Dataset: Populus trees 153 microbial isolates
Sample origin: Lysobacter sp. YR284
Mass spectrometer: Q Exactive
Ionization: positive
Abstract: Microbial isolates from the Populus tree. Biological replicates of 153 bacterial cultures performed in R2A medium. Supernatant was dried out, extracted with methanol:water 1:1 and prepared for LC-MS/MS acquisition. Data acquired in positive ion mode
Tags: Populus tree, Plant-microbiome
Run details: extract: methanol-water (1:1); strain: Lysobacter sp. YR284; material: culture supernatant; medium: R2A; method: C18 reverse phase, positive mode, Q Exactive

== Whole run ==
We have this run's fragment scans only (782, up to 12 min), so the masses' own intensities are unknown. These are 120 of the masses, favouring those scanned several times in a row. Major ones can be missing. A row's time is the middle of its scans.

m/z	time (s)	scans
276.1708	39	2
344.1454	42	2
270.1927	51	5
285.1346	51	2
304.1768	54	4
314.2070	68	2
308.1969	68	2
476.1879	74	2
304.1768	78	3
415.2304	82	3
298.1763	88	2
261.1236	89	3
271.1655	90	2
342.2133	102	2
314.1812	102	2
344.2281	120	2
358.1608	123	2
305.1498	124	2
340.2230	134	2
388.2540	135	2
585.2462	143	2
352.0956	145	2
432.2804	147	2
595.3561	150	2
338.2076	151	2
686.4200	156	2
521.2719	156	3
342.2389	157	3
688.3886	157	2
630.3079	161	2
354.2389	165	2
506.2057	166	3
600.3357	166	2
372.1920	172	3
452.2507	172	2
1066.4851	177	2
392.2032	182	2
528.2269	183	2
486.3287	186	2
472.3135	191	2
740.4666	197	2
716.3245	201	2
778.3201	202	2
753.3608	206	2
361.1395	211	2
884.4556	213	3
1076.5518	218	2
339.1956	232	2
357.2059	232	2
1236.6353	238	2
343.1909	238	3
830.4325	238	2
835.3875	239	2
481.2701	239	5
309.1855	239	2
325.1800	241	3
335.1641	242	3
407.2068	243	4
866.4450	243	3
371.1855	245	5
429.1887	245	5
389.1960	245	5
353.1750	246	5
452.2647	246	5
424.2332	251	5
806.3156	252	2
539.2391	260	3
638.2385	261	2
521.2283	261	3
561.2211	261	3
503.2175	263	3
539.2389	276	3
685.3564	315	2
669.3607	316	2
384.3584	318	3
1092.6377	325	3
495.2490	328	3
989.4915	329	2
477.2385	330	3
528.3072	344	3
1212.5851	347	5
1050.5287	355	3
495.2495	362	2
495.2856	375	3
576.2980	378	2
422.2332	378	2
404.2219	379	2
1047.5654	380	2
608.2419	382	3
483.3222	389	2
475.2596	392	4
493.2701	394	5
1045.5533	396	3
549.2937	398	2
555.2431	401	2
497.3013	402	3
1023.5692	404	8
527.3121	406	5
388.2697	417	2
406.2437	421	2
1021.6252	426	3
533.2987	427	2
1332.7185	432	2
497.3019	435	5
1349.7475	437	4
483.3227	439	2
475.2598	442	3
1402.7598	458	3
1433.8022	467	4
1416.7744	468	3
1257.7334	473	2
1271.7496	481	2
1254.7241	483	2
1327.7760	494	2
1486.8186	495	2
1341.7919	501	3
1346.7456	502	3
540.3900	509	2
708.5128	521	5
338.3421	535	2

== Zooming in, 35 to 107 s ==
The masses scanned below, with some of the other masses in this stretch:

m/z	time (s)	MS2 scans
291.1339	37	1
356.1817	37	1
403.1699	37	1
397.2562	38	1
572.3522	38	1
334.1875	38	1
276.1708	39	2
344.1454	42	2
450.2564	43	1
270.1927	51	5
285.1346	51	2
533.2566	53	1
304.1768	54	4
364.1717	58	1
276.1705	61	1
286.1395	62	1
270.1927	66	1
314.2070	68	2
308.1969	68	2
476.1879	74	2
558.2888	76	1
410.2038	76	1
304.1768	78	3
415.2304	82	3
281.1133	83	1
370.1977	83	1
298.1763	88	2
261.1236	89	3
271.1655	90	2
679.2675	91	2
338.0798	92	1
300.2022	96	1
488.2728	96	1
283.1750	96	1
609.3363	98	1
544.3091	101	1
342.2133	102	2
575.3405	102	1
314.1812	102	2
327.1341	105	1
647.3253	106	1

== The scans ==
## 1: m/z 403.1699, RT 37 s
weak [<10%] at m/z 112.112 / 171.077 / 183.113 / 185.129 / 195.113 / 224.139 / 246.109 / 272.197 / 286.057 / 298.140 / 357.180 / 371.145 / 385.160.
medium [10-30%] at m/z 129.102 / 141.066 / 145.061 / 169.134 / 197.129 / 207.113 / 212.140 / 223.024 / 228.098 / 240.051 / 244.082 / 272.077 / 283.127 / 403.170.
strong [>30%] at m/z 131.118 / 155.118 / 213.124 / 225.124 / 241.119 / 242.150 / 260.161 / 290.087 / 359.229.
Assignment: Tentative composition C15H28N2NaO9+. This ion alone may not settle the call. Estimated probability 0.53.
Peak assignments:
  112.112 C7H14N+
  129.102 C6H13N2O+
  131.118 C6H15N2O+
  141.066 C6H9N2O2+
  145.061 C5H9N2O3+
  155.118 C8H15N2O+
  169.134 C9H17N2O+
  171.077 C7H11N2O3+
  183.113 C9H15N2O2+
  185.129 C9H17N2O2+
  195.113 C10H15N2O2+
  197.129 C10H17N2O2+
  207.113 C11H15N2O2+
  213.124 C10H17N2O3+ (loss of C5H11NaO6)
  225.124 C11H17N2O3+
  241.119 C11H17N2O4+
  244.082 C10H14NO6+
  283.127 C11H20N2NaO5+ (loss of C4H8O4)
  290.087 C11H16NO8+
  385.160 C15H26N2NaO8+ (loss of H2O)
  403.170 precursor

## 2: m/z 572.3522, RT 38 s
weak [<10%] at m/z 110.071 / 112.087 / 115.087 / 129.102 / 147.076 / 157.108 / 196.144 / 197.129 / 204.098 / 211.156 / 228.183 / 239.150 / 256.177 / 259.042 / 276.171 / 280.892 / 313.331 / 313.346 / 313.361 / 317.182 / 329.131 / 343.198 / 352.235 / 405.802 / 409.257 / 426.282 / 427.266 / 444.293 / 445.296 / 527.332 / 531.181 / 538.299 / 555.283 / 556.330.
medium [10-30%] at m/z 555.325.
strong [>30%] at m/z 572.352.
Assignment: Mass differences fit NH3 to 555.325. Low-mass fragments fit 157.108 C6H13N4O+, 147.076 C5H11N2O3+, 129.102 C6H13N2O+, 112.087 C5H10N3+. Formula: undetermined. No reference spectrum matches.

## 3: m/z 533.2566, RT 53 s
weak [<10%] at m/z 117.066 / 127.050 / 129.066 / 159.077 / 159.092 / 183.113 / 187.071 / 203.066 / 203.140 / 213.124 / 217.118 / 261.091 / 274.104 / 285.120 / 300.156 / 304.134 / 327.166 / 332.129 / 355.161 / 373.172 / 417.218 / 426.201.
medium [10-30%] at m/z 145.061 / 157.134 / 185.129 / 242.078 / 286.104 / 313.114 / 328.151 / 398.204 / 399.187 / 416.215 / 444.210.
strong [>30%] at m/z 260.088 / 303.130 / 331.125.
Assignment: Low-mass fragments fit 159.092 C10H11N2+, 157.134 C8H17N2O+, 145.061 C5H9N2O3+, 127.050 C5H7N2O2+. Formula: undetermined. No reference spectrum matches.

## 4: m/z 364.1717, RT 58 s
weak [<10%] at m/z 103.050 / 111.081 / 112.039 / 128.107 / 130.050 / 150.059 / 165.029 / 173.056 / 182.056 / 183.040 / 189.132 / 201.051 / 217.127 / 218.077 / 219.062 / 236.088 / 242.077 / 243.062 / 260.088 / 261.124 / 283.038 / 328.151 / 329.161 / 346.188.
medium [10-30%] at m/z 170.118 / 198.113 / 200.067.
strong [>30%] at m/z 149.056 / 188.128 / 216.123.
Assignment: Low-mass fragments fit 170.118 C9H16NO2+, 128.107 C7H14NO+, 103.050 C3H7N2O2+. Formula: undetermined. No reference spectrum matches.

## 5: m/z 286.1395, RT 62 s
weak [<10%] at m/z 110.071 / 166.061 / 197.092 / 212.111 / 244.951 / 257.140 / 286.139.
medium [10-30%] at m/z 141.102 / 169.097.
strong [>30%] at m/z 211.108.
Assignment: Likely formula C12H19N3O5 ([M+H]+, ion C12H20N3O5+). Estimated probability 0.97. Likely class: Carboxylic acids and derivatives.
Structure candidates for C12H19N3O5 [M+H]+, most likely first:
  CC(C)CC1NC(=O)C(CC(=O)NCC(=O)O)NC1=O (in silico) 0.20
  other 0.80
Peak assignments:
  141.102 C7H13N2O+ (loss of C5H7NO4)
  169.097 C8H13N2O2+ (loss of C4H7NO3)
  197.092 C9H13N2O3+ (loss of C3H7NO2)
  211.108 C10H15N2O3+ (loss of C2H5NO2)
  286.139 precursor

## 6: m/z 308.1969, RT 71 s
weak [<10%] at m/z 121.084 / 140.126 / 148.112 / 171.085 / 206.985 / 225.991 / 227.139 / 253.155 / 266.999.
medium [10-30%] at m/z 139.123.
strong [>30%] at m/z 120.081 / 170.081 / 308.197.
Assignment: Ion formula C16H26N3O3+; adduct and structure open. Estimated probability 0.92.
Peak assignments:
  120.081 C8H10N+ (loss of C8H16N2O3)
  139.123 C8H15N2+ (loss of C8H11NO3)
  170.081 C8H12NO3+ (loss of C8H14N2)
  227.139 C11H19N2O3+ (loss of C5H7N)
  308.197 precursor

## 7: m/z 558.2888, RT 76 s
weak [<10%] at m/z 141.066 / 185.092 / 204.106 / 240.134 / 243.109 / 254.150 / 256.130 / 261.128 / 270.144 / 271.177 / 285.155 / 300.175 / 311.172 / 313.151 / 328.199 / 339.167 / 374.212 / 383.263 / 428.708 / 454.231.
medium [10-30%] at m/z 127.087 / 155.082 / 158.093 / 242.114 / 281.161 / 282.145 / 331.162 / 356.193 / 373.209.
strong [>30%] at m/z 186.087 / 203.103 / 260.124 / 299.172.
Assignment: Likely formula C23H39N7O9 ([M+H]+, ion C23H40N7O9+). Estimated probability 1.00. Likely class: Polypeptides.
Peak assignments:
  127.087 C6H11N2O+
  155.082 C7H11N2O2+
  158.093 C6H12N3O2+
  186.087 C7H12N3O3+
  203.103 C8H15N2O4+
  240.134 C11H18N3O3+
  242.114 C10H16N3O4+
  243.109 C9H15N4O4+
  260.124 C10H18N3O5+
  270.144 C12H20N3O4+
  281.161 C13H21N4O3+
  282.145 C13H20N3O4+
  299.172 C13H23N4O4+
  311.172 C14H23N4O4+
  313.151 C13H21N4O5+
  331.162 C13H23N4O6+
  373.209 C16H29N4O6+ (loss of C7H11N3O3)
  454.231 C20H32N5O7+ (loss of C3H8N2O2)

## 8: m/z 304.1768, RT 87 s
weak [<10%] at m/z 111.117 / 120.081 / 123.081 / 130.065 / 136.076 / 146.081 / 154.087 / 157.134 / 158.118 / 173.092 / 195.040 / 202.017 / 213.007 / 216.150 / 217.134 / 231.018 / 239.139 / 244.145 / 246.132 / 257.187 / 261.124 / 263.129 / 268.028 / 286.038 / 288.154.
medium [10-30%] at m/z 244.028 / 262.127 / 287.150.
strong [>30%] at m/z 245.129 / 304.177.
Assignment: Likely formula C15H21N5O2 ([M+H]+, ion C15H22N5O2+). Estimated probability 0.93. Likely class: Carboxylic acids and derivatives.
Structure candidates for C15H21N5O2 [M+H]+, most likely first:
  N=C(N)NCCCC1NC(=O)C(Cc2ccccc2)NC1=O 0.43
  other 0.57
Peak assignments:
  111.117 C8H15+ (loss of C7H7N5O2)
  136.076 C8H10NO+ (loss of C7H12N4O)
  158.118 C8H16NO2+ (loss of C7H6N4)
  217.134 C13H17N2O+ (loss of C2H5N3O)
  244.145 C14H18N3O+ (loss of CH4N2O)
  245.129 C14H17N2O2+ (loss of CH5N3)
  287.150 C15H19N4O2+ (loss of NH3)
  304.177 precursor

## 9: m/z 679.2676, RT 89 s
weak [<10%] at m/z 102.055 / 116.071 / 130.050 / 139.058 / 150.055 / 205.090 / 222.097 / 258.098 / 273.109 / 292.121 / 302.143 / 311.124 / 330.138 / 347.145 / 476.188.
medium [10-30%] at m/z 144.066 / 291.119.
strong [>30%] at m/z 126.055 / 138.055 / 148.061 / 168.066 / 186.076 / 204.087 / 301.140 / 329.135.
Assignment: [M+H]+, C27H42N4O16, CC(=O)NC1C(OC2C3COC(O3)C(NC(C)=O)C2OC(C)C(=O)NC(C)C(=O)NC(CCC(=O)O)C(=O)O)OC(CO)C(O)C1O, (NAG)(anNAM)-Ae [level 2]. Compound class: Carboxylic acids and derivatives.
Peak assignments:
  116.071 C5H10NO2+
  126.055 C6H8NO2+
  138.055 C7H8NO2+
  144.066 C6H10NO3+
  148.061 C5H10NO4+
  168.066 C8H10NO3+
  186.076 C8H12NO4+
  204.087 C8H14NO5+ HexNAc oxonium
  291.119 C11H19N2O7+
  301.140 C13H21N2O6+
  329.135 C14H21N2O7+

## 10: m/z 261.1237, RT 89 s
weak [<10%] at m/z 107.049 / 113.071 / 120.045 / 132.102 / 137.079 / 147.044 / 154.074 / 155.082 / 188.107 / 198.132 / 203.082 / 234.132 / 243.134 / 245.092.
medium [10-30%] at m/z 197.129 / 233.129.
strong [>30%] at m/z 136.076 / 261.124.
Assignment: cyclo(tyrosyl-prolyl), O=C1NC(Cc2ccc(O)cc2)C(=O)N2CCCC12 or a close isomer (C14H16N2O3, [M+H]+). Estimated probability 0.94. Likely class: Carboxylic acids and derivatives.
Structure candidates for C14H16N2O3 [M+H]+, most likely first:
  cyclo(tyrosyl-prolyl), O=C1NC(Cc2ccc(O)cc2)C(=O)N2CCCC12 0.50
  other 0.50
Peak assignments:
  107.049 C7H7O+ (loss of C7H10N2O2)
  120.045 C7H6NO+ (loss of C7H11NO2)
  136.076 C8H10NO+ (loss of C6H7NO2)
  147.044 C9H7O2+ (loss of C5H10N2O)
  155.082 C7H11N2O2+ (loss of C7H6O)
  233.129 C13H17N2O2+ (loss of CO)
  245.092 C13H13N2O3+ (loss of CH4)
  261.124 precursor

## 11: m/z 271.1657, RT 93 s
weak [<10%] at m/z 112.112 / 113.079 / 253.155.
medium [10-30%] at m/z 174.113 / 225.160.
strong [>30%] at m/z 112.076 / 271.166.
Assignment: Likely formula C13H22N2O4 ([M+H]+, ion C13H23N2O4+). Estimated probability 0.98. Likely class: Carboxylic acids and derivatives.
Peak assignments:
  112.076 C6H10NO+ (loss of C7H13NO3)
  174.113 C8H16NO3+ (loss of C5H7NO)
  225.160 C12H21N2O2+ (loss of CH2O2)
  253.155 C13H21N2O3+ (loss of H2O)
  271.166 precursor

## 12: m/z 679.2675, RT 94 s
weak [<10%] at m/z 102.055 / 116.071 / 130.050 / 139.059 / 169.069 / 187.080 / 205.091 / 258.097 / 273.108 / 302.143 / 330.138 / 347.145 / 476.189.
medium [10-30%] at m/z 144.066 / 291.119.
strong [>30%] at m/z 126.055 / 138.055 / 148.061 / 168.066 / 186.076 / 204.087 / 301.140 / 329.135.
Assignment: (NAG)(anNAM)-Ae, C27H42N4O16, [M+H]+, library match (level 2). SMILES C1(O)C(O)C(CO)OC(OC2C3COC(O3)C(NC(C)=O)C2OC(C)C(=O)NC(C)C(=O)NC(CCC(=O)O)C(=O)O)C1NC(C)=O. Compound class: Organic acids and derivatives > Carboxylic acids and derivatives.
Peak assignments:
  116.071 C5H10NO2+
  126.055 C6H8NO2+
  138.055 C7H8NO2+
  144.066 C6H10NO3+
  148.061 C5H10NO4+
  168.066 C8H10NO3+
  186.076 C8H12NO4+
  204.087 C8H14NO5+ HexNAc oxonium
  291.119 C11H19N2O7+
  301.140 C13H21N2O6+
  329.135 C14H21N2O7+

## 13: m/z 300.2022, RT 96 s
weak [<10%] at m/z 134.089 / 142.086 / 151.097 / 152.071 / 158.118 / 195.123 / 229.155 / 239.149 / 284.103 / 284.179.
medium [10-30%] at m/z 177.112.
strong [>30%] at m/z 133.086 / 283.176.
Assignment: Best structure, with high confidence: Hexaethylene glycol, OCCOCCOCCOCCOCCOCCO (C12H26O7, [M+NH4]+). Estimated probability 0.97. Likely class: Organooxygen compounds.
Structure candidates for C12H26O7 [M+NH4]+, most likely first:
  Hexaethylene glycol, OCCOCCOCCOCCOCCOCCO 0.97
  other 0.03
Peak assignments:
  133.086 C6H13O3+
  195.123 C8H19O5+ (loss of C4H11NO2)
  239.149 C10H23O6+ (loss of C2H7NO)
  283.176 C12H27O7+ (loss of NH3)

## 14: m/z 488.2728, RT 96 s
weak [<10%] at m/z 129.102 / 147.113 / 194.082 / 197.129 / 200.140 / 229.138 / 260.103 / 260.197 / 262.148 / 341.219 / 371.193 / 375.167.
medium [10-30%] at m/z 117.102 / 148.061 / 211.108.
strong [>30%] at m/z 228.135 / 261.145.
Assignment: Low-mass fragments fit 148.061 C5H10NO4+, 117.102 C5H13N2O+. Formula: undetermined. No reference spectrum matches.

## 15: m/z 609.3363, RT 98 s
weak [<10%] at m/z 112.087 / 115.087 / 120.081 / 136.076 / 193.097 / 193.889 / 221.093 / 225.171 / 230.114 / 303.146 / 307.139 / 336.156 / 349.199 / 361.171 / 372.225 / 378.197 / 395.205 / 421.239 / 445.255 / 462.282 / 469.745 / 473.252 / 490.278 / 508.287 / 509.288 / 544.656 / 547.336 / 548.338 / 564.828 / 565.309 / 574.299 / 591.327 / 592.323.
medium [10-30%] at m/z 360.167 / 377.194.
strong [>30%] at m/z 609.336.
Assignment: Likely formula C27H44N8O8 ([M+H]+, ion C27H45N8O8+). Estimated probability 0.99. Likely class: Polypeptides.
Peak assignments:
  112.087 C5H10N3+
  115.087 C5H11N2O+
  136.076 C8H10NO+
  193.097 C10H13N2O2+
  221.093 C11H13N2O3+
  225.171 C11H21N4O+
  230.114 C9H16N3O4+
  303.146 C15H19N4O3+
  336.156 C16H22N3O5+
  372.225 C16H30N5O5+
  377.194 C17H25N6O4+
  395.205 C17H27N6O5+
  473.252 C23H33N6O5+ (loss of C4H12N2O3)
  490.278 C23H36N7O5+ (loss of C4H9NO3)
  508.287 C23H38N7O6+ (loss of C4H7NO2)
  547.336 C26H43N8O5+ (loss of CH2O3)
  565.309 C25H41N8O7+ (loss of C2H4O)
  574.299 C27H40N7O7+ (loss of H2O + NH3)
  591.327 C27H43N8O7+ (loss of H2O)
  609.336 precursor

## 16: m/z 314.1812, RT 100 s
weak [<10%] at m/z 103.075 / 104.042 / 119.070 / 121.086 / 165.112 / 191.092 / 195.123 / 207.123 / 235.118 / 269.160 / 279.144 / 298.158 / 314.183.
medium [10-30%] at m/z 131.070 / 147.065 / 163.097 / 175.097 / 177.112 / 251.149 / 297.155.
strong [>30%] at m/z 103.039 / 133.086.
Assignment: Likely formula C12H24O8 ([M+NH4]+, ion C12H28NO8+). Estimated probability 0.97.
Peak assignments:
  103.039 C4H7O3+
  103.075 C5H11O2+
  131.070 C6H11O3+
  133.086 C6H13O3+ (loss of C6H15NO5)
  147.065 C6H11O4+
  163.097 C7H15O4+ (loss of C5H13NO4)
  165.112 C7H17O4+ (loss of C5H11NO4)
  177.112 C8H17O4+ (loss of C4H11NO4)
  195.123 C8H19O5+ (loss of C4H9NO3)
  207.123 C9H19O5+ (loss of C3H9NO3)
  251.149 C11H23O6+ (loss of CH5NO2)
  269.160 C11H25O7+ (loss of CH3NO)
  279.144 C12H23O7+ (loss of H2O + NH3)
  297.155 C12H25O8+ (loss of NH3)
  314.183 precursor

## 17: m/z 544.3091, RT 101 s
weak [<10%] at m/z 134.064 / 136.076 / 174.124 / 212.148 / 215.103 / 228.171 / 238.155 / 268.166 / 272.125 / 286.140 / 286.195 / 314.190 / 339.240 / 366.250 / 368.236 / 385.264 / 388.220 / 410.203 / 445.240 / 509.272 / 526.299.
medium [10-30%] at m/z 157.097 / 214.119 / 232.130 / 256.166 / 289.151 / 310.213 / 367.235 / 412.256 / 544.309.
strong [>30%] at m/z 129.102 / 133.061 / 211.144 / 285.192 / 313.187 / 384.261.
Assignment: Low-mass fragments fit 157.097 C7H13N2O2+, 129.102 C6H13N2O+. Formula: undetermined. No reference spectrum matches.

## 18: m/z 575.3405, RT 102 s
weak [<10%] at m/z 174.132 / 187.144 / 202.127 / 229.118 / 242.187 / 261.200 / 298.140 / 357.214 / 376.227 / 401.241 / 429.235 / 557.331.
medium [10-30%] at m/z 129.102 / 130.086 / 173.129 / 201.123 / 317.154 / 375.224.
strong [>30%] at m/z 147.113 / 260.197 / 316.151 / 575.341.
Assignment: Likely formula C25H46N6O9 ([M+H]+, ion C25H47N6O9+). Estimated probability 1.00.
Peak assignments:
  129.102 C6H13N2O+
  130.086 C6H12NO2+
  147.113 C6H15N2O2+
  173.129 C8H17N2O2+
  201.123 C9H17N2O3+
  229.118 C10H17N2O4+
  242.187 C12H24N3O2+
  260.197 C12H26N3O3+
  316.151 C13H22N3O6+
  375.224 C16H31N4O6+
  401.241 C18H33N4O6+ (loss of C7H14N2O3)
  429.235 C19H33N4O7+ (loss of C6H14N2O2)
  575.341 precursor

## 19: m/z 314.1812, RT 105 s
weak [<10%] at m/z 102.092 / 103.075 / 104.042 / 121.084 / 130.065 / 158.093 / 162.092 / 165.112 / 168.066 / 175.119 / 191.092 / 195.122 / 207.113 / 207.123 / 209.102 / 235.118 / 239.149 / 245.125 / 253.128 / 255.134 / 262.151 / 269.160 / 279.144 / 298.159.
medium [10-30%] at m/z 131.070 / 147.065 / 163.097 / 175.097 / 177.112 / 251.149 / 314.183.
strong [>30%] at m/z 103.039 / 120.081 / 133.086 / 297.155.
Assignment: Ion formula C12H28NO8+; adduct and structure open. Estimated probability 0.97.
Peak assignments:
  103.039 C4H7O3+
  103.075 C5H11O2+
  131.070 C6H11O3+
  133.086 C6H13O3+ (loss of C6H15NO5)
  147.065 C6H11O4+
  162.092 C10H12NO+
  163.097 C7H15O4+ (loss of C5H13NO4)
  165.112 C7H17O4+ (loss of C5H11NO4)
  177.112 C8H17O4+ (loss of C4H11NO4)
  207.123 C9H19O5+ (loss of C3H9NO3)
  251.149 C11H23O6+ (loss of CH5NO2)
  269.160 C11H25O7+ (loss of CH3NO)
  279.144 C12H23O7+ (loss of H2O + NH3)
  297.155 C12H25O8+ (loss of NH3)
  314.183 precursor

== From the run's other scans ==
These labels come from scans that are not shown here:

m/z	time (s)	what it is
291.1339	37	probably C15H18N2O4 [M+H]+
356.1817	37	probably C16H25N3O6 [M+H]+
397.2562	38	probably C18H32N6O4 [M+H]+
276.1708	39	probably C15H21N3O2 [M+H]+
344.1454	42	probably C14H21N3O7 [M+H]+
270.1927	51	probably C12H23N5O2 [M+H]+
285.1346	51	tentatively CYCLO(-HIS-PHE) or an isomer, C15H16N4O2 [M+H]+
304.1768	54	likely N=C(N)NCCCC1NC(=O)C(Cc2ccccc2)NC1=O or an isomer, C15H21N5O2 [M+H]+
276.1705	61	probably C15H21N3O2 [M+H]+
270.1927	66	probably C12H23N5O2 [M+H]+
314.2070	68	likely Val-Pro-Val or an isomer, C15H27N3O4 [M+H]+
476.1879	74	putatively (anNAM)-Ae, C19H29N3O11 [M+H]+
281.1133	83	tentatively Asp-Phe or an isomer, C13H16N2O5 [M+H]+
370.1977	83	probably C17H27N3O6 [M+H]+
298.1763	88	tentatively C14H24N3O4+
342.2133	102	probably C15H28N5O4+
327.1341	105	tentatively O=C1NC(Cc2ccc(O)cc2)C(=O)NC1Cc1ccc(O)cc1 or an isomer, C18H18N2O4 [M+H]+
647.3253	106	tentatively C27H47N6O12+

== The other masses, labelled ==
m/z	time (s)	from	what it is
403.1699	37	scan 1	tentatively C15H28N2NaO9+
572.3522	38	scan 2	unknown
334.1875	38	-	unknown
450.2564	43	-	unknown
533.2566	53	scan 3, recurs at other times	unknown (perhaps background, or a peak's tail)
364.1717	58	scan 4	unknown
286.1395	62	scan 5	probably C12H19N3O5 [M+H]+
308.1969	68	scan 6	C16H26N3O3+
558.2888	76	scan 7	probably C23H39N7O9 [M+H]+
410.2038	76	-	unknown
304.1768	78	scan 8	probably C15H21N5O2 [M+H]+
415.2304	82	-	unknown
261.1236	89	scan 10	cyclo(tyrosyl-prolyl) or an isomer, C14H16N2O3 [M+H]+
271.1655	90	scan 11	probably C13H22N2O4 [M+H]+
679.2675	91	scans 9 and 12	putatively (NAG)(anNAM)-Ae, C27H42N4O16 [M+H]+
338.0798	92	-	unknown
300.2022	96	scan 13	Hexaethylene glycol, C12H26O7 [M+NH4]+, usually a lab contaminant
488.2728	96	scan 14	unknown
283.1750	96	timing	probably [M+H]+ of the molecule that gives 300.2022 (Hexaethylene glycol), usually a lab contaminant
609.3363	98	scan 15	probably C27H44N8O8 [M+H]+
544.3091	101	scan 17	unknown
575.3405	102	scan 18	probably C25H46N6O9 [M+H]+
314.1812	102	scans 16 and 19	probably C12H24O8 [M+NH4]+

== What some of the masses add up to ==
- At 96 s, 2 masses probably come from one molecule, Hexaethylene glycol (C12H26O7), usually a lab contaminant: 300.2022 [M+NH4]+ and 283.1750 [M+H]+.